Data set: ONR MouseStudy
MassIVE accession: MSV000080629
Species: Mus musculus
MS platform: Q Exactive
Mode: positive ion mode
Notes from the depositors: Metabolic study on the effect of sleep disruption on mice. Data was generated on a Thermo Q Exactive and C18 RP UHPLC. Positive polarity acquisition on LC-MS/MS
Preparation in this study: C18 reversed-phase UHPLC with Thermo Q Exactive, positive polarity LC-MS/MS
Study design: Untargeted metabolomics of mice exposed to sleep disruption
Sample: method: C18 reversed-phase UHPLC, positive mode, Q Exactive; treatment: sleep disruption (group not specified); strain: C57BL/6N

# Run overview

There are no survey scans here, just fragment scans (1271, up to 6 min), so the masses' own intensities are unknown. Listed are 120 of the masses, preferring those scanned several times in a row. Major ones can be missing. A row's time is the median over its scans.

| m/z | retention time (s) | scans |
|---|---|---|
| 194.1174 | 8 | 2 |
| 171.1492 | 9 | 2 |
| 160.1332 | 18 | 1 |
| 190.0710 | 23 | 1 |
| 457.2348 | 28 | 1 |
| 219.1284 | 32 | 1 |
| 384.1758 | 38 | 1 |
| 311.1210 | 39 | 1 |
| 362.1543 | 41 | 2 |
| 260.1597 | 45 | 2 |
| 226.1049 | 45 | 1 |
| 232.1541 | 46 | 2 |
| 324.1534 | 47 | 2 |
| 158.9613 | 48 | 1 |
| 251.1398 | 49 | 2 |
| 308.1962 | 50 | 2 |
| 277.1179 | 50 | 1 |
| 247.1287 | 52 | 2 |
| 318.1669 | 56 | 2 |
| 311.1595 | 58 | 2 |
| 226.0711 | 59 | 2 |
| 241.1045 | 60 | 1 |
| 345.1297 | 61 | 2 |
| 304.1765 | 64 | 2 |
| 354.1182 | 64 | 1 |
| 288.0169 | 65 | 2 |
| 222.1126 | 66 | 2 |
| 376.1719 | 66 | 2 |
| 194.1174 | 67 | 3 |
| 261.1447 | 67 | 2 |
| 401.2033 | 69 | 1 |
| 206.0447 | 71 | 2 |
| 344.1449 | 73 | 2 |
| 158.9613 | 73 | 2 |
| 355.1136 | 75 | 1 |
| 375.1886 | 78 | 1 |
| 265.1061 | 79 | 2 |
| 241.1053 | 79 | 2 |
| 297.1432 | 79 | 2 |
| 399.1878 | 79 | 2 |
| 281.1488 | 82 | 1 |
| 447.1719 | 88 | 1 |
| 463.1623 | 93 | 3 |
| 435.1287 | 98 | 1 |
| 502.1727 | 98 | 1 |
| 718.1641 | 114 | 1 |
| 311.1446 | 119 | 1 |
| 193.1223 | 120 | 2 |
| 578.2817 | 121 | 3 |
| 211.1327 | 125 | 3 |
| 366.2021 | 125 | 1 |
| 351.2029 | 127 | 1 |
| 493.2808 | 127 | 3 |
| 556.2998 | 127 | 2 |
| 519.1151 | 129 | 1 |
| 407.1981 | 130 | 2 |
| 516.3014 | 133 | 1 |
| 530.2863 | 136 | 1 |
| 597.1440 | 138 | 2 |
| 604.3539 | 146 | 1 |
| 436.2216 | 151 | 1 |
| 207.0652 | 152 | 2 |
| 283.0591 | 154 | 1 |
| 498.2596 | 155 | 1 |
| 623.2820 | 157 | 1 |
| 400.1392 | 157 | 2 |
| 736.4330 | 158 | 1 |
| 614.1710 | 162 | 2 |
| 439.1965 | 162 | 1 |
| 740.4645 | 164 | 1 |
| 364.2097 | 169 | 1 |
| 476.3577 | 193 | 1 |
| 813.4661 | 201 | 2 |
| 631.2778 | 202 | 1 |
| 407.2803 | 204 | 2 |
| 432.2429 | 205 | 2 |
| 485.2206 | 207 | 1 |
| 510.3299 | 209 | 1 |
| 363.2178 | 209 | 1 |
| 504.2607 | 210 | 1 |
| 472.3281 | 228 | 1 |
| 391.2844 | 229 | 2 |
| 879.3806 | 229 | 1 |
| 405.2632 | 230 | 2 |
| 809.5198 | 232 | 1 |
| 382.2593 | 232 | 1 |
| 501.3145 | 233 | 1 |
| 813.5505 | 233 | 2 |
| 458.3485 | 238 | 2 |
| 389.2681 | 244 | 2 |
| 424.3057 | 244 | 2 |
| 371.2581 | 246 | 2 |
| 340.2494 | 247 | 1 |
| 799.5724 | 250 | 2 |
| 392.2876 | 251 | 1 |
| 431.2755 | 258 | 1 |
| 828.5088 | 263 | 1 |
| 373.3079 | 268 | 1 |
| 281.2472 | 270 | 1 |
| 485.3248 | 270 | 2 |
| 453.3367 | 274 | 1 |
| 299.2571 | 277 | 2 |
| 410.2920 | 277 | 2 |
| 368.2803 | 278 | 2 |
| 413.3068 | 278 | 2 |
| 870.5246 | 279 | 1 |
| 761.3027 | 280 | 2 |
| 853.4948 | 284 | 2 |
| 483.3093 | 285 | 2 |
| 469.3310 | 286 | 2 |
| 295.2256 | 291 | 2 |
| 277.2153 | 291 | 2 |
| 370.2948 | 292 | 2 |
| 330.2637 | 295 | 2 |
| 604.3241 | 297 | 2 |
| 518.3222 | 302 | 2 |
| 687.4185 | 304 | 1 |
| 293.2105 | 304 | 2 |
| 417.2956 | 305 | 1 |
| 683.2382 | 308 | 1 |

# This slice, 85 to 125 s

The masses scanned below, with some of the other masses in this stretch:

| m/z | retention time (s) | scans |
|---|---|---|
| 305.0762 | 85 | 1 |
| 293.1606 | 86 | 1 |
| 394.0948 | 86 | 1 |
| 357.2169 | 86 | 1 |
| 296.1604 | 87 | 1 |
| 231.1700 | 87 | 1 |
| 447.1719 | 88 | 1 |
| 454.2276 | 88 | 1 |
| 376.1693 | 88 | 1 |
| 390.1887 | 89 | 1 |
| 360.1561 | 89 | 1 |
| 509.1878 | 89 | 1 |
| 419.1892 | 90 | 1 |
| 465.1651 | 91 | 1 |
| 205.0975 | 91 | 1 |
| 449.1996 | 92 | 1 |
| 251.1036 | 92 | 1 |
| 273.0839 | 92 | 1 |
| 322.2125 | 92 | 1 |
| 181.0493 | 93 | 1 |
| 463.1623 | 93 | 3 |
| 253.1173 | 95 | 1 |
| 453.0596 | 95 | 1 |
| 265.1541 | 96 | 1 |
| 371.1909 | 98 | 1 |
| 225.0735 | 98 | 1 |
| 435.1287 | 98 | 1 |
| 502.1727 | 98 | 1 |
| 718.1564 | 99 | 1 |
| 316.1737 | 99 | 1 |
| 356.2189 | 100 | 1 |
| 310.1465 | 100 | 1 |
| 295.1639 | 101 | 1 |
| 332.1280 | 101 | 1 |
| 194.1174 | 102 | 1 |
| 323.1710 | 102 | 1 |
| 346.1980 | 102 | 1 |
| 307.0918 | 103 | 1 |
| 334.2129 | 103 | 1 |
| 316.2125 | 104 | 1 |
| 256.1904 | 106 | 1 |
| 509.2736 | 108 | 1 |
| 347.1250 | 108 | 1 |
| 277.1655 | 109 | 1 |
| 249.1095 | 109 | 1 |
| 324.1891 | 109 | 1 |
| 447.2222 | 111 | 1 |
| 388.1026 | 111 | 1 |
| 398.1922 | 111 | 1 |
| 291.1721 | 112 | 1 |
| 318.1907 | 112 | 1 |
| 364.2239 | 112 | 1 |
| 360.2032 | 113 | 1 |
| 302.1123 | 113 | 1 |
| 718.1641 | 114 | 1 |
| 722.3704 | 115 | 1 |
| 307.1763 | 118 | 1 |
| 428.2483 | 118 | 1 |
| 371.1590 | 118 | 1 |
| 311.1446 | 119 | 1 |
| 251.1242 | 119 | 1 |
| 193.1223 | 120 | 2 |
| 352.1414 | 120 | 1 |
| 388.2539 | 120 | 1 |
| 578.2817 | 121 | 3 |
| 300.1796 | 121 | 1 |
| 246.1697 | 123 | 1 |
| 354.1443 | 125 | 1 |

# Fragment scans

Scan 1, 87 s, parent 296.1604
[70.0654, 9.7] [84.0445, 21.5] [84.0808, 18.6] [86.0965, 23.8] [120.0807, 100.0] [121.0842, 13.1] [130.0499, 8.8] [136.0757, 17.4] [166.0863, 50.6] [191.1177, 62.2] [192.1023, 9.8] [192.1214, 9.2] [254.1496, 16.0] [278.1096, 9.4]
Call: C14H22N3O4+; most likely C14H18N2O4 as [M+NH4]+. No structure assigned.
Chance of each structure for C14H18N2O4 [M+NH4]+: 0.10 2-(2-acetamidopropanoylamino)-3-phenylpropanoic acid, CC(=O)NC(C)C(=O)NC(Cc1ccccc1)C(=O)O; 0.90 none of these

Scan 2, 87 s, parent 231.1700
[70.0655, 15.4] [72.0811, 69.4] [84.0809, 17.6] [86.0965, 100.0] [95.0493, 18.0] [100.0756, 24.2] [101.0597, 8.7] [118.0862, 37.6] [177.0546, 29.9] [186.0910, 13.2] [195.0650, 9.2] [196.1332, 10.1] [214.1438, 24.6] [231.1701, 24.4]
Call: C11H23N2O3+; most likely C11H22N2O3 as [M+H]+. No structure assigned. Class: Carboxylic acids and derivatives.
Chance of each structure for C11H22N2O3 [M+H]+: 0.06 Leucylvaline, CC(C)CC(N)C(=O)NC(C(=O)O)C(C)C; 0.03 2-(6-aminohexanoylamino)-3-methylbutanoic acid, CC(C)C(NC(=O)CCCCCN)C(=O)O; 0.03 2-(5-aminopentanoylamino)-4-methylpentanoic acid, CC(C)CC(NC(=O)CCCCN)C(=O)O; 0.88 none of these

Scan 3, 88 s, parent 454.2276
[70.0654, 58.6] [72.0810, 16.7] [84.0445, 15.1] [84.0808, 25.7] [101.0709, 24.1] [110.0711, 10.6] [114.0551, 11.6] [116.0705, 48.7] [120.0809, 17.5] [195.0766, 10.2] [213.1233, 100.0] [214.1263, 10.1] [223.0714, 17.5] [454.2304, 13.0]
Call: C20H32N5O7+; most likely C20H31N5O7 as [M+H]+. No structure assigned.
Chance of each structure for C20H31N5O7 [M+H]+: 0.22 CC(=O)NC(C)C(=O)NC(CCC(N)=O)C(=O)N1CCCC1C(=O)N1CCCC1C(=O)O (in silico); 0.78 none of these

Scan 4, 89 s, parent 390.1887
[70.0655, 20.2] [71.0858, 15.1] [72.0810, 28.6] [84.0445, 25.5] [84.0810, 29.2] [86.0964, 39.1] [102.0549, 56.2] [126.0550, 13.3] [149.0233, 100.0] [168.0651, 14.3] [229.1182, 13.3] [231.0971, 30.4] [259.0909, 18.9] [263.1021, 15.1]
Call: C16H28N3O8+; most likely C16H27N3O8 as [M+H]+. No structure assigned.

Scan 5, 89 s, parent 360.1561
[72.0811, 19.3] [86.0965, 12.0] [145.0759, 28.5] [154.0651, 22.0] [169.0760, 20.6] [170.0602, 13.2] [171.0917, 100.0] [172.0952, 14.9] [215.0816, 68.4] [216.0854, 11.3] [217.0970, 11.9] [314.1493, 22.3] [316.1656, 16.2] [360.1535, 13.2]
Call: C18H22N3O5+; most likely C18H21N3O5 as [M+H]+. No structure assigned.
Chance of each structure for C18H21N3O5 [M+H]+: 0.10 CC(C)C(NC(=O)C1Cc2c([nH]c3ccccc23)C(C(=O)O)N1)C(=O)O (in silico); 0.90 none of these

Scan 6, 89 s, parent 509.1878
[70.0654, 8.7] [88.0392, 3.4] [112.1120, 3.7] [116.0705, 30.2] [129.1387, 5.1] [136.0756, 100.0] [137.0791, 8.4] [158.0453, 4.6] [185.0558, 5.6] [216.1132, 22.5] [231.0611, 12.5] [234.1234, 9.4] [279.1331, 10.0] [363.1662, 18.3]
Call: C22H29N4O10+; most likely C22H28N4O10 as [M+H]+. No structure assigned.
Chance of each structure for C22H28N4O10 [M+H]+: 0.19 NC(CC(=O)O)C(=O)NC(CC(=O)O)C(=O)NC(Cc1ccc(O)cc1)C(=O)N1CCCC1C(=O)O (in silico); 0.81 none of these

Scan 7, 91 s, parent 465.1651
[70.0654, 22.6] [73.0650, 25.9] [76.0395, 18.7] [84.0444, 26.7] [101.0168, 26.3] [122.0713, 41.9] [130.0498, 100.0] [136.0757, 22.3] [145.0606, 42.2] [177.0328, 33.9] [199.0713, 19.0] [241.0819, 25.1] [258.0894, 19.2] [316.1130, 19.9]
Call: By mass alone: 145.0606 C5H9N2O3+, 130.0498 C5H8NO3+, 84.0444 C4H6NO+, 73.0650 C4H9O+, 70.0654 C4H8N+. Often a marker: 84.0444 (glutamate or glutamine fragment), 70.0654 (proline immonium); isomers are possible. Formula candidates: C17H29N4O9S+ 0.18.

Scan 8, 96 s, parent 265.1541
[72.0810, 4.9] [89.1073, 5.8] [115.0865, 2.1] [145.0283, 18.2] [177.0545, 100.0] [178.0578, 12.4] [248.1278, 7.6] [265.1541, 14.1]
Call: [M+H]+ of Feruloylputrescine (C14H20N2O3); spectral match. COc1cc(C=CC(=O)NCCCCN)ccc1O

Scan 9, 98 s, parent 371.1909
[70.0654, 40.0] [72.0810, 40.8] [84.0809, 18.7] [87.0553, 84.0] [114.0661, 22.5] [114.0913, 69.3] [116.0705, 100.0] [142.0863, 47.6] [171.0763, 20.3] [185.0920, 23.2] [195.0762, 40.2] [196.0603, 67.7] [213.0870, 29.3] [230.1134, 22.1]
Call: C16H27N4O6+; most likely C16H26N4O6 as [M+H]+. No structure assigned.
Chance of each structure for C16H26N4O6 [M+H]+: 0.10 CC(=O)NC(C(=O)NC(CC(N)=O)C(=O)N1CCCC1C(=O)O)C(C)C (in silico); 0.90 none of these

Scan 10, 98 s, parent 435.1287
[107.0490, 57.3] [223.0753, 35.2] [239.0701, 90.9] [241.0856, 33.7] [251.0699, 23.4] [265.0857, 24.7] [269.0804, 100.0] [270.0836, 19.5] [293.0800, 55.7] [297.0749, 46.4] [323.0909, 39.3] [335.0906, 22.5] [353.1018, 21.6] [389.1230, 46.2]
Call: C21H23O10+; most likely C21H22O10 as [M+H]+. No structure assigned.
Chance of each structure for C21H22O10 [M+H]+: 0.24 O=C1c2ccc(O)c(C3OC(CO)C(O)C(O)C3O)c2OC1(O)Cc1ccc(O)cc1; 0.76 none of these

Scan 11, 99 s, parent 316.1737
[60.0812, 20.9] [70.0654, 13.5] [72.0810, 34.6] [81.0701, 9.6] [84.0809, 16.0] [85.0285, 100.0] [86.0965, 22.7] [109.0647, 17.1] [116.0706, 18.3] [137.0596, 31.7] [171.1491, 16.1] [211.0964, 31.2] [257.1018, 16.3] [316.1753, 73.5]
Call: acylcarnitine; CAR 8:2;O2; C15H25NO6; [M+H]+.

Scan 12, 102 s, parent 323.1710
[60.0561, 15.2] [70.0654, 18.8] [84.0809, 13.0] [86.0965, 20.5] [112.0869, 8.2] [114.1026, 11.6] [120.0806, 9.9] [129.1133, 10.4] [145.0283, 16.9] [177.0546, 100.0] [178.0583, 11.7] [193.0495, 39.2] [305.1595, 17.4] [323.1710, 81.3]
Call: C15H23N4O4+; most likely C15H22N4O4 as [M+H]+. No structure assigned. Class: Cinnamic acids and derivatives.

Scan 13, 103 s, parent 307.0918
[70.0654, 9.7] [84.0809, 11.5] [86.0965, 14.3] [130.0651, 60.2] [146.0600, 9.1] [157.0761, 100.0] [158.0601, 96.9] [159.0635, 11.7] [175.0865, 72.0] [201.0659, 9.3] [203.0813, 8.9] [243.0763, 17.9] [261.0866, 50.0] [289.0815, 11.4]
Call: C14H15N2O6+; most likely C14H14N2O6 as [M+H]+. No structure assigned.

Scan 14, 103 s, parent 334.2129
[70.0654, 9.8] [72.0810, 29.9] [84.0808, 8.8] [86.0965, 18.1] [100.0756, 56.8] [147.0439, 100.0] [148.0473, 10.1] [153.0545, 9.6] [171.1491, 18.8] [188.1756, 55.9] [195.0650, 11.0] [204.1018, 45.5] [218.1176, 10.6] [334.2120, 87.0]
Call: C18H28N3O3+; most likely C18H27N3O3 as [M+H]+. No structure assigned. Class: Cinnamic acids and derivatives.
Chance of each structure for C18H27N3O3 [M+H]+: 0.19 CC(=O)NCCCNCCCCNC(=O)C=Cc1ccc(O)cc1 (in silico); 0.81 none of these

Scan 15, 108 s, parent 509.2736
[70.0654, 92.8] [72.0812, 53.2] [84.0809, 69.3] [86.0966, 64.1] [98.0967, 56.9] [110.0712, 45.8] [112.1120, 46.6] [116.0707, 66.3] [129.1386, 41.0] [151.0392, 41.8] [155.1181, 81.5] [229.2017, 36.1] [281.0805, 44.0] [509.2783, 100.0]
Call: By mass alone: 155.1181 C8H15N2O+, 116.0707 C5H10NO2+, 86.0966 C5H12N+, 84.0809 C5H10N+, 70.0654 C4H8N+. Often a marker: 86.0966 (leucine or isoleucine immonium), 84.0809 (lysine or pipecolate immonium), 70.0654 (proline immonium); isomers are possible.

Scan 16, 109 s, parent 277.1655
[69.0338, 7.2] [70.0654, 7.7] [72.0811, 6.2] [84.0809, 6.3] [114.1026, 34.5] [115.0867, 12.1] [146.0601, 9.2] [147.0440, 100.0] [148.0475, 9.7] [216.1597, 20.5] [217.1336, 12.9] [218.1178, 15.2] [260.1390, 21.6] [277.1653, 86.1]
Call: Formula C14H20N4O2, ion [M+H]+. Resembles Coumaroyl agmatine (NC(N)=NCCCCNC(=O)C=Cc1ccc(O)cc1) but not peak for peak; possibly an isomer. Class: Phenylpropanoids and polyketides > Cinnamic acids and derivatives.

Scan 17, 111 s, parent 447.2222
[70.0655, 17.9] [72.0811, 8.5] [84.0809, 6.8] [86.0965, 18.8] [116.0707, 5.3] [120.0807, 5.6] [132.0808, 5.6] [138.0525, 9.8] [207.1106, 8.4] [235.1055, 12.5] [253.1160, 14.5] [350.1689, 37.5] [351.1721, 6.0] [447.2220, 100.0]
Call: C20H32N4NaO6+; most likely C20H32N4O6 as [M+Na]+. No structure assigned.
Chance of each structure for C20H32N4O6 [M+Na]+: 0.11 CC(=O)NC(C)C(=O)NC(C(=O)N1CCCC1C(=O)N1CCCC1C(=O)O)C(C)C (in silico); 0.89 none of these

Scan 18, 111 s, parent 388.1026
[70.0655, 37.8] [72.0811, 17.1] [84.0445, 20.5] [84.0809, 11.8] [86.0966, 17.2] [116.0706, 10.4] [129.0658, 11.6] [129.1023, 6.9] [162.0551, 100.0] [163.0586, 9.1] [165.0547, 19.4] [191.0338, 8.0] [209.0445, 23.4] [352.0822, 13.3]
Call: C19H18NO8+; most likely C19H17NO8 as [M+H]+. No structure assigned.

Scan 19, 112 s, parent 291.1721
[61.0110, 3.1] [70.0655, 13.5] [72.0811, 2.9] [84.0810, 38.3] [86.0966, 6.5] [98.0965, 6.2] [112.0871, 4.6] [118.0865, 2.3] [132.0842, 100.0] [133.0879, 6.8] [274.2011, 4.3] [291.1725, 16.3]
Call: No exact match. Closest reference: Met-Leu, CSCCC(N)C(=O)NC(CC(C)C)C(=O)O ([M+H]+ 263.1424), shifted by +28.0313 (+C2H4). (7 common, 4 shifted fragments) Likely C13H26N2O3S, observed as [M+H]+. The link is tentative.

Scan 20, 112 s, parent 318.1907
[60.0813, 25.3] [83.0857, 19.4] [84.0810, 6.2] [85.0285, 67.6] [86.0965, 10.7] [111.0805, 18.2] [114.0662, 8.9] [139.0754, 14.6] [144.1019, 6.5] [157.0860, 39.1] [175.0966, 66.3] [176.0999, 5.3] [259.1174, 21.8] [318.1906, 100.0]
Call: Fragments are those of a acylcarnitine. Mass fits CAR 8:1;O2, C15H27NO6, as [M+H]+.

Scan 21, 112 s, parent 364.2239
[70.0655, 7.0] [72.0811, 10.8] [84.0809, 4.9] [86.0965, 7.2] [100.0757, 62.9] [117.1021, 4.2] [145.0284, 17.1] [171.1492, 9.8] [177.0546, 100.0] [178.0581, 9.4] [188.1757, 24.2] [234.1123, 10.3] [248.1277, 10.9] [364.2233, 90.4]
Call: C19H30N3O4+; most likely C19H29N3O4 as [M+H]+. No structure assigned.
Chance of each structure for C19H29N3O4 [M+H]+: 0.12 COc1cc(C=CC(=O)NCCCCNCCCNC(C)=O)ccc1O (in silico); 0.07 COc1cc(C=CC(=O)NCCCNCCCCNC(C)=O)ccc1O (in silico); 0.81 none of these

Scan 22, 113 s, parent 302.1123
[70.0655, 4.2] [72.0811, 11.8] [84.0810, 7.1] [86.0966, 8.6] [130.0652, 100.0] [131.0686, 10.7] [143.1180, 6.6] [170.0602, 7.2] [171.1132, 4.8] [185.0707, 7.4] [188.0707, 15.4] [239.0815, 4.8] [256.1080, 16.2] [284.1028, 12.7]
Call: Mass differences fit H2O to 284.1028, CH2O2 to 256.1080. By mass alone: 143.1180 C7H15N2O+, 130.0652 C9H8N+, 86.0966 C5H12N+, 84.0810 C5H10N+, 72.0811 C4H10N+. Often a marker: 130.0652 (indole methylene); isomers are possible. Formula candidates: C15H16N3O4+ 0.86. If right, neutral C15H15N3O4, [M+H]+.

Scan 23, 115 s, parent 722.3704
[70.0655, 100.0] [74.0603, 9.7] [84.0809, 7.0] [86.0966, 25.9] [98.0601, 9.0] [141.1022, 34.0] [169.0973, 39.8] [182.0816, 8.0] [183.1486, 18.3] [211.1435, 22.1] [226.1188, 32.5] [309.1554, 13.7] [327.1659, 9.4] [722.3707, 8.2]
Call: C33H52N7O11+; most likely C33H51N7O11 as [M+H]+. No structure assigned. Class: Polypeptides.
Chance of each structure for C33H51N7O11 [M+H]+: 0.16 CC(C)CC(N)C(=O)N1CCCC1C(=O)NC(C)C(=O)NCC(=O)NC(C(=O)NC(C(=O)NC(Cc1ccc(O)cc1)C(=O)O)C(C)O)C(C)O (in silico); 0.84 none of these

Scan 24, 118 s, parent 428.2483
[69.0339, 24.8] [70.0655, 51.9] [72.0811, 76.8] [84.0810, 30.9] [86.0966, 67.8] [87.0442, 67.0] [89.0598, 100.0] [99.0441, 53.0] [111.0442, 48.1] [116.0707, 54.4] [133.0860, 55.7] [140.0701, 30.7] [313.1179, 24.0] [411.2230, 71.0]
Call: Composition C18H38NO10+; not identified further.

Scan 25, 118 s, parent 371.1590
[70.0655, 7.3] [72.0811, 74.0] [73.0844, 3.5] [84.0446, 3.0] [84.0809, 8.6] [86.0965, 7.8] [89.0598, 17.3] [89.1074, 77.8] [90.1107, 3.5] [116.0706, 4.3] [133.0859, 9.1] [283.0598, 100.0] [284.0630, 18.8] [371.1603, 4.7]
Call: Ion formula probably C20H23N2O5+.

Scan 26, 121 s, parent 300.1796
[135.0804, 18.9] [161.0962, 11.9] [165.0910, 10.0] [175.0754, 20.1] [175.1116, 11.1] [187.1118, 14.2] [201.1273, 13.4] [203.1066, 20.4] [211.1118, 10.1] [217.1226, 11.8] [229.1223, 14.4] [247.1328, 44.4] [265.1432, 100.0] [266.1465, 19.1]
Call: C15H26NO5+; most likely C15H22O5 as [M+NH4]+. No structure assigned.

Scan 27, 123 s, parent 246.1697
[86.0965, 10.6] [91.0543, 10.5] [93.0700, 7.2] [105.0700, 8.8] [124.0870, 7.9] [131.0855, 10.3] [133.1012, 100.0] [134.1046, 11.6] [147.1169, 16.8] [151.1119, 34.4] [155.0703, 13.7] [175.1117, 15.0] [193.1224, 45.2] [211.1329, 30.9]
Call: C12H24NO4+; most likely C12H20O4 as [M+NH4]+. No structure assigned.
Chance of each structure for C12H20O4 [M+NH4]+: 0.19 11-hydroxy-9,10-dihydrojasmonic acid, CC(O)CCCC1C(=O)CCC1CC(=O)O; 0.03 12-hydroxy-9,10-dihydrojasmonic acid, O=C(O)CC1CCC(=O)C1CCCCCO; 0.78 none of these

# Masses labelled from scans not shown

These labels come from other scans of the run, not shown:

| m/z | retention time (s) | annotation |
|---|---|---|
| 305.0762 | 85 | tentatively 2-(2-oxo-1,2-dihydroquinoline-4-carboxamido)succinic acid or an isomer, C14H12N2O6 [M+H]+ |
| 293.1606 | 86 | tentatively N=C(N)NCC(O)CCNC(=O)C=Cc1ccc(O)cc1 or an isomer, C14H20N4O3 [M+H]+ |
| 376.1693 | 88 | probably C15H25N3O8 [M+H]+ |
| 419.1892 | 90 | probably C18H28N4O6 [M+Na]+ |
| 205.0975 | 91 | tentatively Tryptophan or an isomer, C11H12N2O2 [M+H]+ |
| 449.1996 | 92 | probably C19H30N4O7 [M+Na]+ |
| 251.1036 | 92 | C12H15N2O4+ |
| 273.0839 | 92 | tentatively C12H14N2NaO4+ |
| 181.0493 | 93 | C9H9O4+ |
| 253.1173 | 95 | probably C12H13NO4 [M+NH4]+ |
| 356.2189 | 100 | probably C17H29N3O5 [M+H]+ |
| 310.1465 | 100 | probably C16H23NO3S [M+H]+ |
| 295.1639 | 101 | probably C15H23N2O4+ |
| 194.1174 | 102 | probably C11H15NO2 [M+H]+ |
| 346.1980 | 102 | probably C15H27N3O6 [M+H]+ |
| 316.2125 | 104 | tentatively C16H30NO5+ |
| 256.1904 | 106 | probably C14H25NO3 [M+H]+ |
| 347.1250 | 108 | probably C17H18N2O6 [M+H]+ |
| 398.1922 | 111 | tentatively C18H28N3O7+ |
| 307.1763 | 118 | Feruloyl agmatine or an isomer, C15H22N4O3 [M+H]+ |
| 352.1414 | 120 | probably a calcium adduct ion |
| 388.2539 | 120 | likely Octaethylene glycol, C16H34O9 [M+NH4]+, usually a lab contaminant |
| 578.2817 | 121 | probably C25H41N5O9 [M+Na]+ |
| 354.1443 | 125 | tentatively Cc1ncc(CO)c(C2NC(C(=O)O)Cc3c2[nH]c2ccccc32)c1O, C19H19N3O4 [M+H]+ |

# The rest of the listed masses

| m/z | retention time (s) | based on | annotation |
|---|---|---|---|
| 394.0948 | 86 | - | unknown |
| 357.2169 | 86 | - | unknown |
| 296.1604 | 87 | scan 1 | probably C14H18N2O4 [M+NH4]+ |
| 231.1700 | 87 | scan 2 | probably C11H22N2O3 [M+H]+ |
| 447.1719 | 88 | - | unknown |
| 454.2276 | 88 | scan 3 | probably C20H31N5O7 [M+H]+ |
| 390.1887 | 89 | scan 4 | probably C16H27N3O8 [M+H]+ |
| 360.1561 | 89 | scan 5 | probably C18H21N3O5 [M+H]+ |
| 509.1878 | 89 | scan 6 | probably C22H28N4O10 [M+H]+ |
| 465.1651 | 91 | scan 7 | unknown |
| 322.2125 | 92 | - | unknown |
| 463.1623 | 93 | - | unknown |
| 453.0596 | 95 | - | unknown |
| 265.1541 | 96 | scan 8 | putatively Feruloylputrescine, C14H20N2O3 [M+H]+ |
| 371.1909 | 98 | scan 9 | probably C16H26N4O6 [M+H]+ |
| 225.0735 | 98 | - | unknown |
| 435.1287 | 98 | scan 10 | probably C21H22O10 [M+H]+ |
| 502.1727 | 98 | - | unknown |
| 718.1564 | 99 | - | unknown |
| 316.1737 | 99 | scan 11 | CAR 8:2;O2, C15H25NO6 [M+H]+ |
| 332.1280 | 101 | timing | probably [M+Na]+ of the molecule that gives 310.1465 (C16H23NO3S) |
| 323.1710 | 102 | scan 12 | probably C15H22N4O4 [M+H]+ |
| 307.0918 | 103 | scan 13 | probably C14H14N2O6 [M+H]+ |
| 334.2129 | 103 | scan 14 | probably C18H27N3O3 [M+H]+ |
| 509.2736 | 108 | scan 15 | unknown |
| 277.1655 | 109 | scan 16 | tentatively Coumaroyl agmatine or an isomer, C14H20N4O2 [M+H]+ |
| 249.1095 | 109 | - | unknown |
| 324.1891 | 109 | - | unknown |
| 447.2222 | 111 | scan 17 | probably C20H32N4O6 [M+Na]+ |
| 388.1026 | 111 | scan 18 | probably C19H17NO8 [M+H]+ |
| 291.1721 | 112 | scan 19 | probably C13H26N2O3S [M+H]+ |
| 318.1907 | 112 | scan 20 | CAR 8:1;O2, C15H27NO6 [M+H]+ |
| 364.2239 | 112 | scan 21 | probably C19H29N3O4 [M+H]+ |
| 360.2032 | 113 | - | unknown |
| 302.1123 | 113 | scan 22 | unknown |
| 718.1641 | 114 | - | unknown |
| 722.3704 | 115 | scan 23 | probably C33H51N7O11 [M+H]+ |
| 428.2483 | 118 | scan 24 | C18H38NO10+, in a PEG-type series, so probably a contaminant |
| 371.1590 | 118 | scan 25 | tentatively C20H23N2O5+ |
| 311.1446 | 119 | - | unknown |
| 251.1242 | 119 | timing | probably [M+Na]+ of the molecule that gives 246.1697 (C12H20O4) |
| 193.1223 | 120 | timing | probably [M+H-2H2O]+ of the molecule that gives 246.1697 (C12H20O4) |
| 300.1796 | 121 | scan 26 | probably C15H22O5 [M+NH4]+ |
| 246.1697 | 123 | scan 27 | probably C12H20O4 [M+NH4]+ |

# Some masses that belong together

- At 100 s, 2 masses probably come from one molecule, C16H23NO3S: 310.1465 [M+H]+ and 332.1280 [M+Na]+.
- At 123 s, 3 masses probably come from one molecule, C12H20O4: 246.1697 [M+NH4]+, 251.1242 [M+Na]+ and 193.1223 [M+H-2H2O]+.